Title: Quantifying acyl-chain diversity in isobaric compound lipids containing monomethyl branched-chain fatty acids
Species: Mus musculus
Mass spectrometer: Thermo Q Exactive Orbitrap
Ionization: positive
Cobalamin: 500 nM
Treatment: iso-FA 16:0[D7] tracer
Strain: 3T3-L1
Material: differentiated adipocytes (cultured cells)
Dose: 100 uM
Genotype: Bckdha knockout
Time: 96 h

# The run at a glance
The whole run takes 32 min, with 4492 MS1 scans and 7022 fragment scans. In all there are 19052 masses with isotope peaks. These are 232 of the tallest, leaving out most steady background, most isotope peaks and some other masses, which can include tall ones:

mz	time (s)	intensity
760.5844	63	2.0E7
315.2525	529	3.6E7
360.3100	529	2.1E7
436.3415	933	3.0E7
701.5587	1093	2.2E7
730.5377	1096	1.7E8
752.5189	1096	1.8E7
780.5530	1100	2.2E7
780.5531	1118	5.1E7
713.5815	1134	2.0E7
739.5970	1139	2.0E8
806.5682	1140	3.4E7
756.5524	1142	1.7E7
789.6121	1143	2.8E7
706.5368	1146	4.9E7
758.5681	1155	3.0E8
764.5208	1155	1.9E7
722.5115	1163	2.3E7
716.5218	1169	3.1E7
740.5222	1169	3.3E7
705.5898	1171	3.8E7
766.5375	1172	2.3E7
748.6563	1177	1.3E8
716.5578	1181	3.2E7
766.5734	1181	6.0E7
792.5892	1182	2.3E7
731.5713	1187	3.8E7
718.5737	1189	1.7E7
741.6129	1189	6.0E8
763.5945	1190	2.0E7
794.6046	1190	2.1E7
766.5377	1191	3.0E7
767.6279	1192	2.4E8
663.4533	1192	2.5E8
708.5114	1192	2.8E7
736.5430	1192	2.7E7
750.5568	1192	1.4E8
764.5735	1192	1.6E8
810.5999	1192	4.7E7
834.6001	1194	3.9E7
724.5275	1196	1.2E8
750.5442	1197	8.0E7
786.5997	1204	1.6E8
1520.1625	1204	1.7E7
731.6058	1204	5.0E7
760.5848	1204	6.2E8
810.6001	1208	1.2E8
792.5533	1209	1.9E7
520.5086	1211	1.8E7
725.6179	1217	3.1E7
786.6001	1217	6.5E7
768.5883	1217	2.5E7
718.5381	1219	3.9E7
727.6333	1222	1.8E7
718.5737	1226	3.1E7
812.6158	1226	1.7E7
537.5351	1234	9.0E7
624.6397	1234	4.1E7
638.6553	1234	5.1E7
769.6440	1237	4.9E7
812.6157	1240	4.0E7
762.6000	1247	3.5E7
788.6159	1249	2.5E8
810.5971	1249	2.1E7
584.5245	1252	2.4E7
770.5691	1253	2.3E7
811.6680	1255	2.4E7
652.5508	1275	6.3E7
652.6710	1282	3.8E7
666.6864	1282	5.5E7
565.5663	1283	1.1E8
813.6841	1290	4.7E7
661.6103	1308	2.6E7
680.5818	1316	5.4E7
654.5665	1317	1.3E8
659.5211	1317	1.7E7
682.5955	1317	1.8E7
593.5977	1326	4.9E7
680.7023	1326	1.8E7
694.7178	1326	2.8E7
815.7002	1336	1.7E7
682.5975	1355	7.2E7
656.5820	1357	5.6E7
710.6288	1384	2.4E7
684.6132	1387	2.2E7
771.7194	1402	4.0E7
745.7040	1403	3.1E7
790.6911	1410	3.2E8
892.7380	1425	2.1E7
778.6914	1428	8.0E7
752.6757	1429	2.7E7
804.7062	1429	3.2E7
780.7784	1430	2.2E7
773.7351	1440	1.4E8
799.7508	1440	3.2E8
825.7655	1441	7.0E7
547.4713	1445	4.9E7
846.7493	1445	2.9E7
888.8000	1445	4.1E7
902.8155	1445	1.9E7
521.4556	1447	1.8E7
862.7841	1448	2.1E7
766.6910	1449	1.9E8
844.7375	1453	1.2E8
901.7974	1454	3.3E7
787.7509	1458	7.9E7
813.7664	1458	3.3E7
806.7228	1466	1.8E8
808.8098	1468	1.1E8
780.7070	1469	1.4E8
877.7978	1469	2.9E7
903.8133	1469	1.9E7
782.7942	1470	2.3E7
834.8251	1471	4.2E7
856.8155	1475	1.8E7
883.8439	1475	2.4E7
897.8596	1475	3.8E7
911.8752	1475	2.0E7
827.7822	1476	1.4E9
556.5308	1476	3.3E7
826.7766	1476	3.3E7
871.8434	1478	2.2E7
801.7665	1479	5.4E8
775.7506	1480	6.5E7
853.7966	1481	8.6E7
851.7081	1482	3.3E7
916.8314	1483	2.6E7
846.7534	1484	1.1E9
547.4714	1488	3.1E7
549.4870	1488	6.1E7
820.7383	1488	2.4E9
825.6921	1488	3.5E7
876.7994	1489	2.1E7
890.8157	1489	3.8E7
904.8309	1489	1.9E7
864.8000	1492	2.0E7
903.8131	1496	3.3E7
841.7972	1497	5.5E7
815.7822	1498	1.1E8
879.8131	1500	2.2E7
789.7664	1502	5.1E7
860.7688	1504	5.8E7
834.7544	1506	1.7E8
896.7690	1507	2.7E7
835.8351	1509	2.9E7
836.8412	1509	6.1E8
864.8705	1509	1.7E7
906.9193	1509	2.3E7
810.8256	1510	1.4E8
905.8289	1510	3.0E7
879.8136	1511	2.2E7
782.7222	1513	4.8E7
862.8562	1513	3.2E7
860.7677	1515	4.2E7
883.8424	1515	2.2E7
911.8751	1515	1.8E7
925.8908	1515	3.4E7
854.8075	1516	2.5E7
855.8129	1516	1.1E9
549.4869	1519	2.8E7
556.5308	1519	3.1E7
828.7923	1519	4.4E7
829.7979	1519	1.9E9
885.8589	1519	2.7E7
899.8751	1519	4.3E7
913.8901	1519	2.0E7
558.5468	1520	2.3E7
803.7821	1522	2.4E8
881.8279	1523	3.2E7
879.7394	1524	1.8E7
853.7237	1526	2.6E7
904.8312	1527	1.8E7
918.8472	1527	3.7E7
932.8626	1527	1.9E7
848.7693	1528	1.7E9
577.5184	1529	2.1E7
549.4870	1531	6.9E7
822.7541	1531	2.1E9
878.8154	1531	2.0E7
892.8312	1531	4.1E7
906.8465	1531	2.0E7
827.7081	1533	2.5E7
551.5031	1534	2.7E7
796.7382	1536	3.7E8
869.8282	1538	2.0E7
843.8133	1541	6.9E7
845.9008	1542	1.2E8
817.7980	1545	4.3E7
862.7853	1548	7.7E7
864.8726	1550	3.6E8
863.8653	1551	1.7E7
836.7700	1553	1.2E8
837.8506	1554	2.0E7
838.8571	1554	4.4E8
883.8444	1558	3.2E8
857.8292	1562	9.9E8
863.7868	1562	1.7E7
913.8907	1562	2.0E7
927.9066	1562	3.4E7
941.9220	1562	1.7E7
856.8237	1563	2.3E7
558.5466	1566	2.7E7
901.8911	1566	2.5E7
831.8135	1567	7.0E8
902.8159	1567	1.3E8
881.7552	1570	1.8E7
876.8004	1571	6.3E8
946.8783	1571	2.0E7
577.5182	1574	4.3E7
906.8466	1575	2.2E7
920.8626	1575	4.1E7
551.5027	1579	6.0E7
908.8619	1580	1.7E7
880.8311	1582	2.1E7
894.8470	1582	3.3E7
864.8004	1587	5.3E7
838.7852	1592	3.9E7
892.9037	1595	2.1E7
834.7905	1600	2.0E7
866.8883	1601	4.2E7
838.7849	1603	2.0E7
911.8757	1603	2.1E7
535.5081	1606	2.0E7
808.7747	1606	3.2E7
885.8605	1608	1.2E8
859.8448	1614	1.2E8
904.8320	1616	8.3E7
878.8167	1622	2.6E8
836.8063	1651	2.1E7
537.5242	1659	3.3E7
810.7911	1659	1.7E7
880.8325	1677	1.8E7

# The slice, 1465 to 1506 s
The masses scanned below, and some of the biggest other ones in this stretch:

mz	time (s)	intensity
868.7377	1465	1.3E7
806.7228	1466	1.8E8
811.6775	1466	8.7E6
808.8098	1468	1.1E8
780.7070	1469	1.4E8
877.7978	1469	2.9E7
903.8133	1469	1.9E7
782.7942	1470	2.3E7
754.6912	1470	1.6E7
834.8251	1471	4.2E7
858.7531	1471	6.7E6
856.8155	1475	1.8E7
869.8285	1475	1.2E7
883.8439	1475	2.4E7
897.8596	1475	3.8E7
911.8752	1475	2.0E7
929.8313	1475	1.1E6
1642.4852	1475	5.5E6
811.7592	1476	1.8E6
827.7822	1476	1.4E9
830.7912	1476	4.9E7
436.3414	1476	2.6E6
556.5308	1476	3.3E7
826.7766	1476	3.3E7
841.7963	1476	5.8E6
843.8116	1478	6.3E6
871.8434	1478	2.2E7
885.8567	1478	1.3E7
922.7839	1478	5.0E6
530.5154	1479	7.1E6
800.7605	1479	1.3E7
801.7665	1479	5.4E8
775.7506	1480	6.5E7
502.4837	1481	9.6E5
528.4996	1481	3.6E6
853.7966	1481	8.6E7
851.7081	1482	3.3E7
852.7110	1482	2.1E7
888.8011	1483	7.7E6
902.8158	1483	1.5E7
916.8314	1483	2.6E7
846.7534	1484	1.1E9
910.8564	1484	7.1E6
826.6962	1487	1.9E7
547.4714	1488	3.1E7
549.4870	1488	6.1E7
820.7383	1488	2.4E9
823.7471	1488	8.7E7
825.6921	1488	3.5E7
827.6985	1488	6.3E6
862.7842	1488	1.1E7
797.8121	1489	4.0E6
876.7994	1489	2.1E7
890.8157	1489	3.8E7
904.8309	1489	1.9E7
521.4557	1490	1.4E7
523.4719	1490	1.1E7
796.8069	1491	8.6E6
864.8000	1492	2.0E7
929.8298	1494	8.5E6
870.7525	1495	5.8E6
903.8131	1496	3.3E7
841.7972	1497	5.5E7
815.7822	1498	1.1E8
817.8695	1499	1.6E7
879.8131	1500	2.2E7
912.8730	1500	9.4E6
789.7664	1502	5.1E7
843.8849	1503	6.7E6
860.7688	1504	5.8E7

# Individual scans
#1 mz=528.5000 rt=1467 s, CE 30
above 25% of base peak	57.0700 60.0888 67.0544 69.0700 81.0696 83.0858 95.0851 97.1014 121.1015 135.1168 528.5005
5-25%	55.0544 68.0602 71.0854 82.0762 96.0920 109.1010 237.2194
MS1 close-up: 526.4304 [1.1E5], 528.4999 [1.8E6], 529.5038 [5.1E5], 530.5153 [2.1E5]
Low-mass fragments fit 135.1168 C10H15+, 109.1010 C8H13+, 97.1014 C7H13+, 95.0851 C7H11+, 83.0858 C6H11+, 81.0696 C6H9+, 71.0854 C5H11+, 69.0700 C5H9+, 67.0544 C5H7+, 57.0700 C4H9+, 55.0544 C4H7+. Candidate ion formulas, none certain: C32H66NO4+ 0.30.

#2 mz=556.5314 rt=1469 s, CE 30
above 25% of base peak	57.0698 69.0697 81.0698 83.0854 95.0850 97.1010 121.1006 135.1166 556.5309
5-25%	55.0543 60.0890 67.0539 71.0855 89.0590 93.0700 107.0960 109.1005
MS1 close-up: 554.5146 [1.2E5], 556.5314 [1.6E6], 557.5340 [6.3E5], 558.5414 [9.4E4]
Candidate ion formulas, none certain: C34H70NO4+ 0.53. Under C34H70NO4+: fragments: 135.1166 C10H15+, 121.1006 C9H13+, 109.1005 C8H13+, 97.1010 C7H13+, 95.0850 C7H11+, 93.0700 C7H9+, 83.0854 C6H11+, 81.0698 C6H9+, 71.0855 C5H11+, 69.0697 C5H9+, 67.0539 C5H7+, 57.0698 C4H9+, 55.0543 C4H7+. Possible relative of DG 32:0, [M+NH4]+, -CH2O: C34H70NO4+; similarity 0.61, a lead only.

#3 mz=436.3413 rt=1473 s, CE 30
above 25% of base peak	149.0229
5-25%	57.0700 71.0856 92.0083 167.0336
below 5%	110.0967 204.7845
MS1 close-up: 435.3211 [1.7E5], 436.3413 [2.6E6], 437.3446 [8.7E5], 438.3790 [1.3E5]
C26H46NO4+; most likely C26H42O4 as [M+NH4]+. No structure assigned. Class: Benzene and substituted derivatives.
Chance of each structure for C26H42O4 [M+NH4]+:
- Dinonyl phthalate, CCCCCCCCCOC(=O)c1ccccc1C(=O)OCCCCCCCCC 0.11
- Octyl decyl phthalate, CCCCCCCCCCOC(=O)c1ccccc1C(=O)OCCCCCCCC 0.05
- 1-O-heptyl 2-O-undecyl benzene-1,2-dicarboxylate, CCCCCCCCCCCOC(=O)c1ccccc1C(=O)OCCCCCCC 0.04
- bis(2-ethylheptyl) benzene-1,2-dicarboxylate, CCCCCC(CC)COC(=O)c1ccccc1C(=O)OCC(CC)CCCCC 0.03
- none of these 0.77
Assigned peaks:
- 57.0700 C4H9+
- 71.0856 C5H11+
- 149.0229 C8H5O3+
- 167.0336 C8H7O4+

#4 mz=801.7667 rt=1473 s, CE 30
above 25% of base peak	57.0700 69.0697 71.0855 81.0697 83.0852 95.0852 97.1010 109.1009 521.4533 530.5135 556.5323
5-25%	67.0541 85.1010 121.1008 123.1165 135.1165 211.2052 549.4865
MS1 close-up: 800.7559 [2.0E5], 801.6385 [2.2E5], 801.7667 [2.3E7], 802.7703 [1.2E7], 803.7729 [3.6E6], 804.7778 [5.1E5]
Low-mass fragments fit 135.1165 C10H15+, 123.1165 C9H15+, 121.1008 C9H13+, 109.1009 C8H13+, 97.1010 C7H13+, 95.0852 C7H11+, 85.1010 C6H13+, 83.0852 C6H11+, 81.0697 C6H9+, 71.0855 C5H11+, 69.0697 C5H9+, 67.0541 C5H7+, 57.0700 C4H9+.

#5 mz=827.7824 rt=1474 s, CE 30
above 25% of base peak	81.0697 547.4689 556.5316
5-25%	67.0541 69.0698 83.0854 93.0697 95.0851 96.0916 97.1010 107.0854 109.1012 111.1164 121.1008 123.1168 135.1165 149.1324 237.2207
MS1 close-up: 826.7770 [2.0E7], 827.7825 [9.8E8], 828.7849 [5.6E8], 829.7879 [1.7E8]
Low-mass fragments fit 149.1324 C11H17+, 135.1165 C10H15+, 123.1168 C9H15+, 121.1008 C9H13+, 111.1164 C8H15+, 109.1012 C8H13+, 107.0854 C8H11+, 97.1010 C7H13+, 95.0851 C7H11+, 93.0697 C7H9+, 83.0854 C6H11+, 81.0697 C6H9+, 69.0698 C5H9+, 67.0541 C5H7+.

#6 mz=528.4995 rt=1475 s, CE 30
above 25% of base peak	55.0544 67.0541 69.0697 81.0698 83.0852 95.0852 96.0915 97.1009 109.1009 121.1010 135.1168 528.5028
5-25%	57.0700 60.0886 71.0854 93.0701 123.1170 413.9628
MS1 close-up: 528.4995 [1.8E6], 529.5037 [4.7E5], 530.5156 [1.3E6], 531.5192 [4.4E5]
Candidate ion formulas, none certain: C32H66NO4+ 0.50. Under C32H66NO4+: assigned ions: 135.1168 C10H15+, 123.1170 C9H15+, 121.1010 C9H13+, 109.1009 C8H13+, 97.1009 C7H13+, 95.0852 C7H11+, 93.0701 C7H9+, 83.0852 C6H11+, 81.0698 C6H9+, 71.0854 C5H11+, 69.0697 C5H9+, 67.0541 C5H7+, 57.0700 C4H9+, 55.0544 C4H7+.

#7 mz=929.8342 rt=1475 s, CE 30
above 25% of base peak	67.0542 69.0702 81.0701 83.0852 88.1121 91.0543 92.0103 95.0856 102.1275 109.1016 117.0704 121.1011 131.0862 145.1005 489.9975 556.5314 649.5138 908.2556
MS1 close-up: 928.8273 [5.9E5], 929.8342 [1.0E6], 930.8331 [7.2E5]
Tentative composition C59H110NO6+. What was isolated is the M+1 isotope of that ion.

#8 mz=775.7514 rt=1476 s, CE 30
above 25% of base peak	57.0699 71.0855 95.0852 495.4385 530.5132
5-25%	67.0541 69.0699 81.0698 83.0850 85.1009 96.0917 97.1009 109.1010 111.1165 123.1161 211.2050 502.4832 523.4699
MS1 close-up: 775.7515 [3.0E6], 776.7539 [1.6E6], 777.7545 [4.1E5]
Low-mass fragments fit 123.1161 C9H15+, 111.1165 C8H15+, 109.1010 C8H13+, 97.1009 C7H13+, 95.0852 C7H11+, 85.1009 C6H13+, 83.0850 C6H11+, 81.0698 C6H9+, 71.0855 C5H11+, 69.0699 C5H9+, 67.0541 C5H7+, 57.0699 C4H9+.

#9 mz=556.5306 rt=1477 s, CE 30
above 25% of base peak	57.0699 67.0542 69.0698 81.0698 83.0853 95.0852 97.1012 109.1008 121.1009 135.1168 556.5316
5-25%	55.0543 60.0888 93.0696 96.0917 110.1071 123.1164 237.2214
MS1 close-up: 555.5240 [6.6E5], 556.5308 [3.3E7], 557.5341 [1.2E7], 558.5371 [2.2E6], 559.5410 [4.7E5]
Tentative composition C34H70NO4+.
Assigned peaks:
- 55.0543 C4H7+
- 57.0699 C4H9+
- 67.0542 C5H7+
- 69.0698 C5H9+
- 81.0698 C6H9+
- 83.0853 C6H11+
- 93.0696 C7H9+
- 95.0852 C7H11+
- 97.1012 C7H13+
- 109.1008 C8H13+
- 121.1009 C9H13+
- 123.1164 C9H15+
- 135.1168 C10H15+
- 237.2214 C16H29O+
- 556.5316 precursor

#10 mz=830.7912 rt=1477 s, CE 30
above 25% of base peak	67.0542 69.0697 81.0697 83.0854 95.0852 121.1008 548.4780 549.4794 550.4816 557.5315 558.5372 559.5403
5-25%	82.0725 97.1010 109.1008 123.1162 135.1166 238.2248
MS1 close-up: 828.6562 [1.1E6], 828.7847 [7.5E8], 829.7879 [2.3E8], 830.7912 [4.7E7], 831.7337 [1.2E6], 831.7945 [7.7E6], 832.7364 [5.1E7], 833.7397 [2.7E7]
Low-mass fragments fit 135.1166 C10H15+, 123.1162 C9H15+, 121.1008 C9H13+, 109.1008 C8H13+, 97.1010 C7H13+, 95.0852 C7H11+, 83.0854 C6H11+, 81.0697 C6H9+, 69.0697 C5H9+, 67.0542 C5H7+.

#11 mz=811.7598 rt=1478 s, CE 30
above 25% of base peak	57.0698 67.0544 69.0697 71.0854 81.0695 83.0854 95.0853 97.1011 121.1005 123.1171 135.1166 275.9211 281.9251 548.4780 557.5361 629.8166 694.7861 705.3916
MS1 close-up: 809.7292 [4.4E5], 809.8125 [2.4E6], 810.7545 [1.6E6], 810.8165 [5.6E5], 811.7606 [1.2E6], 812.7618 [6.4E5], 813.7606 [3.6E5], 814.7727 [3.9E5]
Tentative composition C50H100NO6+. What was isolated is the M+1 isotope of that ion.

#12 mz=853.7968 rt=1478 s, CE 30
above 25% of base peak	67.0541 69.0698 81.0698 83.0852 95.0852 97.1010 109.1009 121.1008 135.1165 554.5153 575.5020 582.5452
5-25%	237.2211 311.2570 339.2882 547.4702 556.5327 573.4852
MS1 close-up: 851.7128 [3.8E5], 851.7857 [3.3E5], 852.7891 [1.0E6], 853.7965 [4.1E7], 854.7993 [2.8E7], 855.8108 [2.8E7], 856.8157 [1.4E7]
Low-mass fragments fit 135.1165 C10H15+, 121.1008 C9H13+, 109.1009 C8H13+, 97.1010 C7H13+, 95.0852 C7H11+, 83.0852 C6H11+, 81.0698 C6H9+, 69.0698 C5H9+, 67.0541 C5H7+.

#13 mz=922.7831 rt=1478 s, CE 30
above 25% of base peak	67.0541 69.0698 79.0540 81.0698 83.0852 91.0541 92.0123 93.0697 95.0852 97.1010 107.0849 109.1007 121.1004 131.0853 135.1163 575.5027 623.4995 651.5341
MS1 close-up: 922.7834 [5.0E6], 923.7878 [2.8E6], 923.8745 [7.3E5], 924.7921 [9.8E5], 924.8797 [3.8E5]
Ion formula C59H104NO6+; adduct and structure open.
Assigned peaks:
- 67.0541 C5H7+
- 69.0698 C5H9+
- 79.0540 C6H7+
- 81.0698 C6H9+
- 83.0852 C6H11+
- 91.0541 C7H7+
- 93.0697 C7H9+
- 95.0852 C7H11+
- 97.1010 C7H13+
- 107.0849 C8H11+
- 109.1007 C8H13+
- 121.1004 C9H13+
- 131.0853 C10H11+
- 135.1163 C10H15+
- 575.5027 C37H67O4+
- 651.5341 C43H71O4+

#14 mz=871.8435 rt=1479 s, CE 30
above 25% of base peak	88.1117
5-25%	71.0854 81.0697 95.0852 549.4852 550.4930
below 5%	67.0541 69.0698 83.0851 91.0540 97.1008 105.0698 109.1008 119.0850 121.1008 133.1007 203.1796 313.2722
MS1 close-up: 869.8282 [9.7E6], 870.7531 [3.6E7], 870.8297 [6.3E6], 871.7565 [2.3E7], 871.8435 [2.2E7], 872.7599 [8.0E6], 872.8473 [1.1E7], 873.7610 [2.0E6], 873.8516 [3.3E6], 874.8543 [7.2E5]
Low-mass fragments fit 95.0852 C7H11+, 88.1117 C5H14N+, 81.0697 C6H9+, 71.0854 C5H11+. The spectrum may be mixed.

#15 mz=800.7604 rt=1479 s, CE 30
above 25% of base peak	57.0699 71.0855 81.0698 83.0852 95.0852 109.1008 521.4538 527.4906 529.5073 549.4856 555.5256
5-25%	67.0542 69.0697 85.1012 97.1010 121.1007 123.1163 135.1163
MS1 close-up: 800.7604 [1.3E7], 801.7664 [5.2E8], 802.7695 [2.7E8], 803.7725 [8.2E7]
Low-mass fragments fit 135.1163 C10H15+, 123.1163 C9H15+, 121.1007 C9H13+, 109.1008 C8H13+, 97.1010 C7H13+, 95.0852 C7H11+, 85.1012 C6H13+, 83.0852 C6H11+, 81.0698 C6H9+, 71.0855 C5H11+, 69.0697 C5H9+, 67.0542 C5H7+, 57.0699 C4H9+.

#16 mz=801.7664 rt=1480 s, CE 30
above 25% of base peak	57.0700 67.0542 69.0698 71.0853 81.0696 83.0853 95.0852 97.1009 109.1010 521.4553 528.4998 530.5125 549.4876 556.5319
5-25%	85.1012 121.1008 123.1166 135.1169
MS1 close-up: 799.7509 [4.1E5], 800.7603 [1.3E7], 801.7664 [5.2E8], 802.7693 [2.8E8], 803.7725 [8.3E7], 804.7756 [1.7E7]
Low-mass fragments fit 135.1169 C10H15+, 123.1166 C9H15+, 121.1008 C9H13+, 109.1010 C8H13+, 97.1009 C7H13+, 95.0852 C7H11+, 85.1012 C6H13+, 83.0853 C6H11+, 81.0696 C6H9+, 71.0853 C5H11+, 69.0698 C5H9+, 67.0542 C5H7+, 57.0700 C4H9+.

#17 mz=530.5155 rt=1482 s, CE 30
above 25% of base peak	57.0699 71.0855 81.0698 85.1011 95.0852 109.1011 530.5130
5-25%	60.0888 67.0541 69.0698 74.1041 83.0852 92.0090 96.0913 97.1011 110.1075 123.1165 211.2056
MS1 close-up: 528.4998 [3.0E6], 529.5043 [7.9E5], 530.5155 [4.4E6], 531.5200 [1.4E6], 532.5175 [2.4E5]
Low-mass fragments fit 123.1165 C9H15+, 109.1011 C8H13+, 97.1011 C7H13+, 95.0852 C7H11+, 85.1011 C6H13+, 83.0852 C6H11+, 81.0698 C6H9+, 71.0855 C5H11+, 69.0698 C5H9+, 67.0541 C5H7+, 57.0699 C4H9+. Candidate ion formulas, none certain: C32H68NO4+ 0.35.

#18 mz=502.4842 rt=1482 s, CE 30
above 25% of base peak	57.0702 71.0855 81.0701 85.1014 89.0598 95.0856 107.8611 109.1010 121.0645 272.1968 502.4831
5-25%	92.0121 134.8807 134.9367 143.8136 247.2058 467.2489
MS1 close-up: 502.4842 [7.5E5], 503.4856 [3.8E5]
Low-mass fragments fit 121.0645 C8H9O+, 109.1010 C8H13+, 95.0856 C7H11+, 89.0598 C4H9O2+, 85.1014 C6H13+, 81.0701 C6H9+, 71.0855 C5H11+, 57.0702 C4H9+. Candidate ion formulas, none certain: C30H64NO4+ 0.46.

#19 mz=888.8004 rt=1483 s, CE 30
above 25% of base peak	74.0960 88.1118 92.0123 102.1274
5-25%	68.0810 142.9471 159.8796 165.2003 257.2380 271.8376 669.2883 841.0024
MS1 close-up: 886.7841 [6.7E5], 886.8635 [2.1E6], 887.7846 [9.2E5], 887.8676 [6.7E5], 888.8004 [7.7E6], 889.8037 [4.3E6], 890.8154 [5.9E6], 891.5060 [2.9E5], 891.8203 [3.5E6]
Ion formula C56H106NO6+; adduct and structure open.

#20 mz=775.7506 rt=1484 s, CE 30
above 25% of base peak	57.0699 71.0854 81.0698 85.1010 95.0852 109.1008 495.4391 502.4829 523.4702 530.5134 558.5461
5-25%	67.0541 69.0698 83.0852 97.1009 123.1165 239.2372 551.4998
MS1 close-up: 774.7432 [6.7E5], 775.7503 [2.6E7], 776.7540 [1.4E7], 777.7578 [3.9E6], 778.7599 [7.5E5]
Low-mass fragments fit 123.1165 C9H15+, 109.1008 C8H13+, 97.1009 C7H13+, 95.0852 C7H11+, 85.1010 C6H13+, 83.0852 C6H11+, 81.0698 C6H9+, 71.0854 C5H11+, 69.0698 C5H9+, 67.0541 C5H7+, 57.0699 C4H9+.

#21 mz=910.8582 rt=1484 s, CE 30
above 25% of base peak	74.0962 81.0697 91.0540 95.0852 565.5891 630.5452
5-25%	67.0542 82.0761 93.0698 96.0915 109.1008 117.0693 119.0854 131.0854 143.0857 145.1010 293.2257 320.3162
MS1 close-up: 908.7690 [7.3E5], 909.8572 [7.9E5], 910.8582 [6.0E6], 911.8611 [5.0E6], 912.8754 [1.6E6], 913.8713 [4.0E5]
Low-mass fragments fit 145.1010 C11H13+, 143.0857 C11H11+, 131.0854 C10H11+, 119.0854 C9H11+, 117.0693 C9H9+, 109.1008 C8H13+, 95.0852 C7H11+, 93.0698 C7H9+, 91.0540 C7H7+, 81.0697 C6H9+, 74.0962 C4H12N+, 67.0542 C5H7+.

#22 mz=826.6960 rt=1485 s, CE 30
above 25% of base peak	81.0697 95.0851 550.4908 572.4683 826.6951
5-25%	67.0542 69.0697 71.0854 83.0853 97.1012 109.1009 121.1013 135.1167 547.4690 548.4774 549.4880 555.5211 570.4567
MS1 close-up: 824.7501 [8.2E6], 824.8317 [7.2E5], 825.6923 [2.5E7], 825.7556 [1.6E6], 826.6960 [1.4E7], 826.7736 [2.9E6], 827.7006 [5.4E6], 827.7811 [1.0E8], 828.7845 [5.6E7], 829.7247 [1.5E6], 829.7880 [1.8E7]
Tentative composition C51H94NaO6+.

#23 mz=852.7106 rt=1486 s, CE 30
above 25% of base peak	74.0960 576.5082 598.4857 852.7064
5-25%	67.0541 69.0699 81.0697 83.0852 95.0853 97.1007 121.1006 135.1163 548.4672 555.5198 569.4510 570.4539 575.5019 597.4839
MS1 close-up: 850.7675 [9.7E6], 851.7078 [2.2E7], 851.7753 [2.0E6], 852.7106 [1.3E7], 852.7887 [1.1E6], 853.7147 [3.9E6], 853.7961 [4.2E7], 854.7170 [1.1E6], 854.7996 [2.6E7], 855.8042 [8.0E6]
Tentative composition C53H96NaO6+. What was isolated is the M+1 isotope of that ion.

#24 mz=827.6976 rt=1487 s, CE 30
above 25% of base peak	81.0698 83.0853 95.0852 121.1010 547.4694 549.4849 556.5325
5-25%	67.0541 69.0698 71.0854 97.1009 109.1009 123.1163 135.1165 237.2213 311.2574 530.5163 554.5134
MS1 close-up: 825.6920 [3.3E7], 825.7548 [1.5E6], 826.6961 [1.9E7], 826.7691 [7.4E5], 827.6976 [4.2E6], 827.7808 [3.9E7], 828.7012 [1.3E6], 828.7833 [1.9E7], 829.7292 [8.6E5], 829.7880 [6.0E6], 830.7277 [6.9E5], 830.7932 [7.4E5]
Low-mass fragments fit 135.1165 C10H15+, 123.1163 C9H15+, 121.1010 C9H13+, 109.1009 C8H13+, 97.1009 C7H13+, 95.0852 C7H11+, 83.0853 C6H11+, 81.0698 C6H9+, 71.0854 C5H11+, 69.0698 C5H9+, 67.0541 C5H7+. The spectrum may be mixed.

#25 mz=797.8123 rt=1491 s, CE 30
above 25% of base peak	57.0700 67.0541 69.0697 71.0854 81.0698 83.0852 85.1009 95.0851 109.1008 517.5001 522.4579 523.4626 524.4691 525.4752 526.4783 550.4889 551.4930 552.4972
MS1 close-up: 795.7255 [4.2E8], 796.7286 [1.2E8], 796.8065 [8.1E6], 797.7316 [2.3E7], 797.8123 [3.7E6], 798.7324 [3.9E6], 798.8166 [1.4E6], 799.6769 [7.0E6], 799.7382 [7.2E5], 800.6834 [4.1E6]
Low-mass fragments fit 109.1008 C8H13+, 95.0851 C7H11+, 85.1009 C6H13+, 83.0852 C6H11+, 81.0698 C6H9+, 71.0854 C5H11+, 69.0697 C5H9+, 67.0541 C5H7+, 57.0700 C4H9+. The spectrum may be mixed.

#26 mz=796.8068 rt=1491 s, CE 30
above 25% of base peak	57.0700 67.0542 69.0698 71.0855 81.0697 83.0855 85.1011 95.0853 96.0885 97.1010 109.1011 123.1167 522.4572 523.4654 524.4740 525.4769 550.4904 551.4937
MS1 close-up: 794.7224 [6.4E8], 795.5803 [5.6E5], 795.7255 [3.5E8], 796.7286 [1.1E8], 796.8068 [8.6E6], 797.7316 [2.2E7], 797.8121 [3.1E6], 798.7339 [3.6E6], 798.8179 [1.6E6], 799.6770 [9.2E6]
Low-mass fragments fit 123.1167 C9H15+, 109.1011 C8H13+, 97.1010 C7H13+, 95.0853 C7H11+, 85.1011 C6H13+, 83.0855 C6H11+, 81.0697 C6H9+, 71.0855 C5H11+, 69.0698 C5H9+, 67.0542 C5H7+, 57.0700 C4H9+. The spectrum may be mixed.

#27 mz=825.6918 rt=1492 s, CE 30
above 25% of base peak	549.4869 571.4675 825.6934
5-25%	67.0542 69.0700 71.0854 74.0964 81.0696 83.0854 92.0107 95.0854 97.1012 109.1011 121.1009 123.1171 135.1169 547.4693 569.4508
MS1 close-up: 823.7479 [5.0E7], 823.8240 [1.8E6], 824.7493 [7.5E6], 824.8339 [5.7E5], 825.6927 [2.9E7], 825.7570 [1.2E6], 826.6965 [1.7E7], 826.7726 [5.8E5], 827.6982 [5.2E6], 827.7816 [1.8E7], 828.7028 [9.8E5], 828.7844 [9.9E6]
C51H94NaO6+; most likely C51H94O6 as [M+Na]+. No structure assigned. Class: Glycerolipids.
Assigned peaks:
- 67.0542 C5H7+
- 69.0700 C5H9+
- 71.0854 C5H11+
- 81.0696 C6H9+
- 83.0854 C6H11+
- 95.0854 C7H11+
- 97.1012 C7H13+
- 109.1011 C8H13+
- 121.1009 C9H13+
- 123.1171 C9H15+
- 135.1169 C10H15+
- 549.4869 C35H65O4+
- 569.4508 C35H62NaO4+
- 571.4675 C35H64NaO4+
- 825.6934 precursor

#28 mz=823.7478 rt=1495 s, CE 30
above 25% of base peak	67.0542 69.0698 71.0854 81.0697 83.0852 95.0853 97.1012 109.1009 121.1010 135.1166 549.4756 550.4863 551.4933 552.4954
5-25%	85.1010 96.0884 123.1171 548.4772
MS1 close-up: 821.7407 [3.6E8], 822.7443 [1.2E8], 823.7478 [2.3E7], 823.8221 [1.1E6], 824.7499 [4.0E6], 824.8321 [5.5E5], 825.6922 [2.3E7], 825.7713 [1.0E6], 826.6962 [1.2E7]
Tentative composition C50H99N2O6+. This ion alone may not settle the call.
Assigned peaks:
- 67.0542 C5H7+
- 69.0698 C5H9+
- 71.0854 C5H11+
- 81.0697 C6H9+
- 83.0852 C6H11+
- 85.1010 C6H13+
- 95.0853 C7H11+
- 97.1012 C7H13+
- 109.1009 C8H13+
- 121.1010 C9H13+
- 123.1171 C9H15+
- 135.1166 C10H15+
- 548.4772 C35H64O4+•
- 549.4756 C34H63NO4+•
- 552.4954 C34H66NO4+

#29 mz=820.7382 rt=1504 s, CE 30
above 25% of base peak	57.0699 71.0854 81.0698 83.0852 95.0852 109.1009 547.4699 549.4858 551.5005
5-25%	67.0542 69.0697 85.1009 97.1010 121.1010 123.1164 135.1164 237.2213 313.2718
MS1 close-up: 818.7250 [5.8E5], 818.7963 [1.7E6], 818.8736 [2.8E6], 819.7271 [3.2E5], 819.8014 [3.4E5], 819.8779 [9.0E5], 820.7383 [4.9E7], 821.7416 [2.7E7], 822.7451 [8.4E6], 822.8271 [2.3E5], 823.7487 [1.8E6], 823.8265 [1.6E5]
Elutes with scan 27, and the two masses fit one molecule, C51H94O6, as [M+Na]+ there and [M+NH4]+ here. triacylglycerol; TG 48:2; C51H94O6; [M+NH4]+.
Assigned peaks:
- 57.0699 C4H9+
- 67.0542 C5H7+
- 69.0697 C5H9+
- 71.0854 C5H11+
- 81.0698 C6H9+
- 83.0852 C6H11+
- 85.1009 C6H13+
- 95.0852 C7H11+
- 97.1010 C7H13+
- 109.1009 C8H13+
- 121.1010 C9H13+
- 123.1164 C9H15+
- 135.1164 C10H15+
- 237.2213 C16H29O+
- 547.4699 C35H63O4+
- 549.4858 C35H65O4+
- 551.5005 C35H67O4+

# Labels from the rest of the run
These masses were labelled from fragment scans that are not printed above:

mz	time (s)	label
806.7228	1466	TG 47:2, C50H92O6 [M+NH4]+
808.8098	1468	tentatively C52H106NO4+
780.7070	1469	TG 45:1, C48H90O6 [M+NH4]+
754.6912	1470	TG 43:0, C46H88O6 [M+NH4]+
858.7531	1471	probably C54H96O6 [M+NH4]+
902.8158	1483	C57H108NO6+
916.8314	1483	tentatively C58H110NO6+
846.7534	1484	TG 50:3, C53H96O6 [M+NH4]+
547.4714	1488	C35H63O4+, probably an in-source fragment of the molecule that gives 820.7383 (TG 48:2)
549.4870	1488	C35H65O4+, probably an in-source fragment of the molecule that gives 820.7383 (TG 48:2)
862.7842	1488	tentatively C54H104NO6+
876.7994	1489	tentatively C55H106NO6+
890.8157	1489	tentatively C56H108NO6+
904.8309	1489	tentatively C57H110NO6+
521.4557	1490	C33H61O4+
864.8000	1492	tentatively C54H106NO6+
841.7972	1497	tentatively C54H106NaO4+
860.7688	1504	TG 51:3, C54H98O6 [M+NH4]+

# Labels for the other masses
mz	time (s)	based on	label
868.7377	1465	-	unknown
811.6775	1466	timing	probably [M+Na]+ of the molecule that gives 806.7228 (TG 47:2)
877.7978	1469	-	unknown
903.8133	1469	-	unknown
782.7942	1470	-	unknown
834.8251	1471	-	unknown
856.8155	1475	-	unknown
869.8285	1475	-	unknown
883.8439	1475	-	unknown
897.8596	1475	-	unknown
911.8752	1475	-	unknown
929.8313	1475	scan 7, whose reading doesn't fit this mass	unknown
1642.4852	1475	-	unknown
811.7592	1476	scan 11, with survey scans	probably an isotope peak of 810.7559
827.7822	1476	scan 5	unknown
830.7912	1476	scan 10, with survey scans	probably an isotope peak of 827.7822
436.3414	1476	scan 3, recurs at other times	probably C26H42O4 [M+NH4]+ (perhaps background, or a peak's tail)
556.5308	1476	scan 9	tentatively C34H70NO4+
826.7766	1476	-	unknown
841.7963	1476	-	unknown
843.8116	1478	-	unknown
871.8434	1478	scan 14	unknown
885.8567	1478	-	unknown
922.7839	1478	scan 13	C59H104NO6+
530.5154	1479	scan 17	unknown
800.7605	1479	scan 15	unknown
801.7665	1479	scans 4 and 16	unknown
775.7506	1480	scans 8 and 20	unknown
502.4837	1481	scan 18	unknown
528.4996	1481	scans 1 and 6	unknown
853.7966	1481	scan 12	unknown
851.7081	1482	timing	probably [M+Na]+ of the molecule that gives 846.7534 (TG 50:3)
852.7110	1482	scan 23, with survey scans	probably an isotope peak of 851.7081
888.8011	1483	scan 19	C56H106NO6+
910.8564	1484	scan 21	unknown
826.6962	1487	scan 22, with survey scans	probably an isotope peak of 825.6921
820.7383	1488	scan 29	TG 48:2, C51H94O6 [M+NH4]+
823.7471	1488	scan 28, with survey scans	probably an isotope peak of 820.7383, and not the ion that its scan alone suggests
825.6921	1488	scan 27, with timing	probably [M+Na]+ of the molecule that gives 820.7383 (TG 48:2)
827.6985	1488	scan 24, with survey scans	probably an isotope peak of 825.6921
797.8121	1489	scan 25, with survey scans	probably an isotope peak of 796.8069
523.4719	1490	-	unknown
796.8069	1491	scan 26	unknown
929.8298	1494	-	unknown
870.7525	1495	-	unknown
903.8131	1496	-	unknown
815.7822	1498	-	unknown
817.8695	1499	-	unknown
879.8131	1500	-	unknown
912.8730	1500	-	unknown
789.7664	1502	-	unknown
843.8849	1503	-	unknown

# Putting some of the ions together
- At 1466 s, 2 masses probably come from one molecule, TG 47:2 (C50H92O6): 806.7228 [M+NH4]+ and 811.6775 [M+Na]+.
- At 1484 s, 2 masses probably come from one molecule, TG 50:3 (C53H96O6): 846.7534 [M+NH4]+ and 851.7081 [M+Na]+.
- At 1488 s, 4 masses probably come from one molecule, TG 48:2 (C51H94O6): 820.7383 [M+NH4]+, 825.6921 [M+Na]+, 547.4714 fragment and 549.4870 fragment.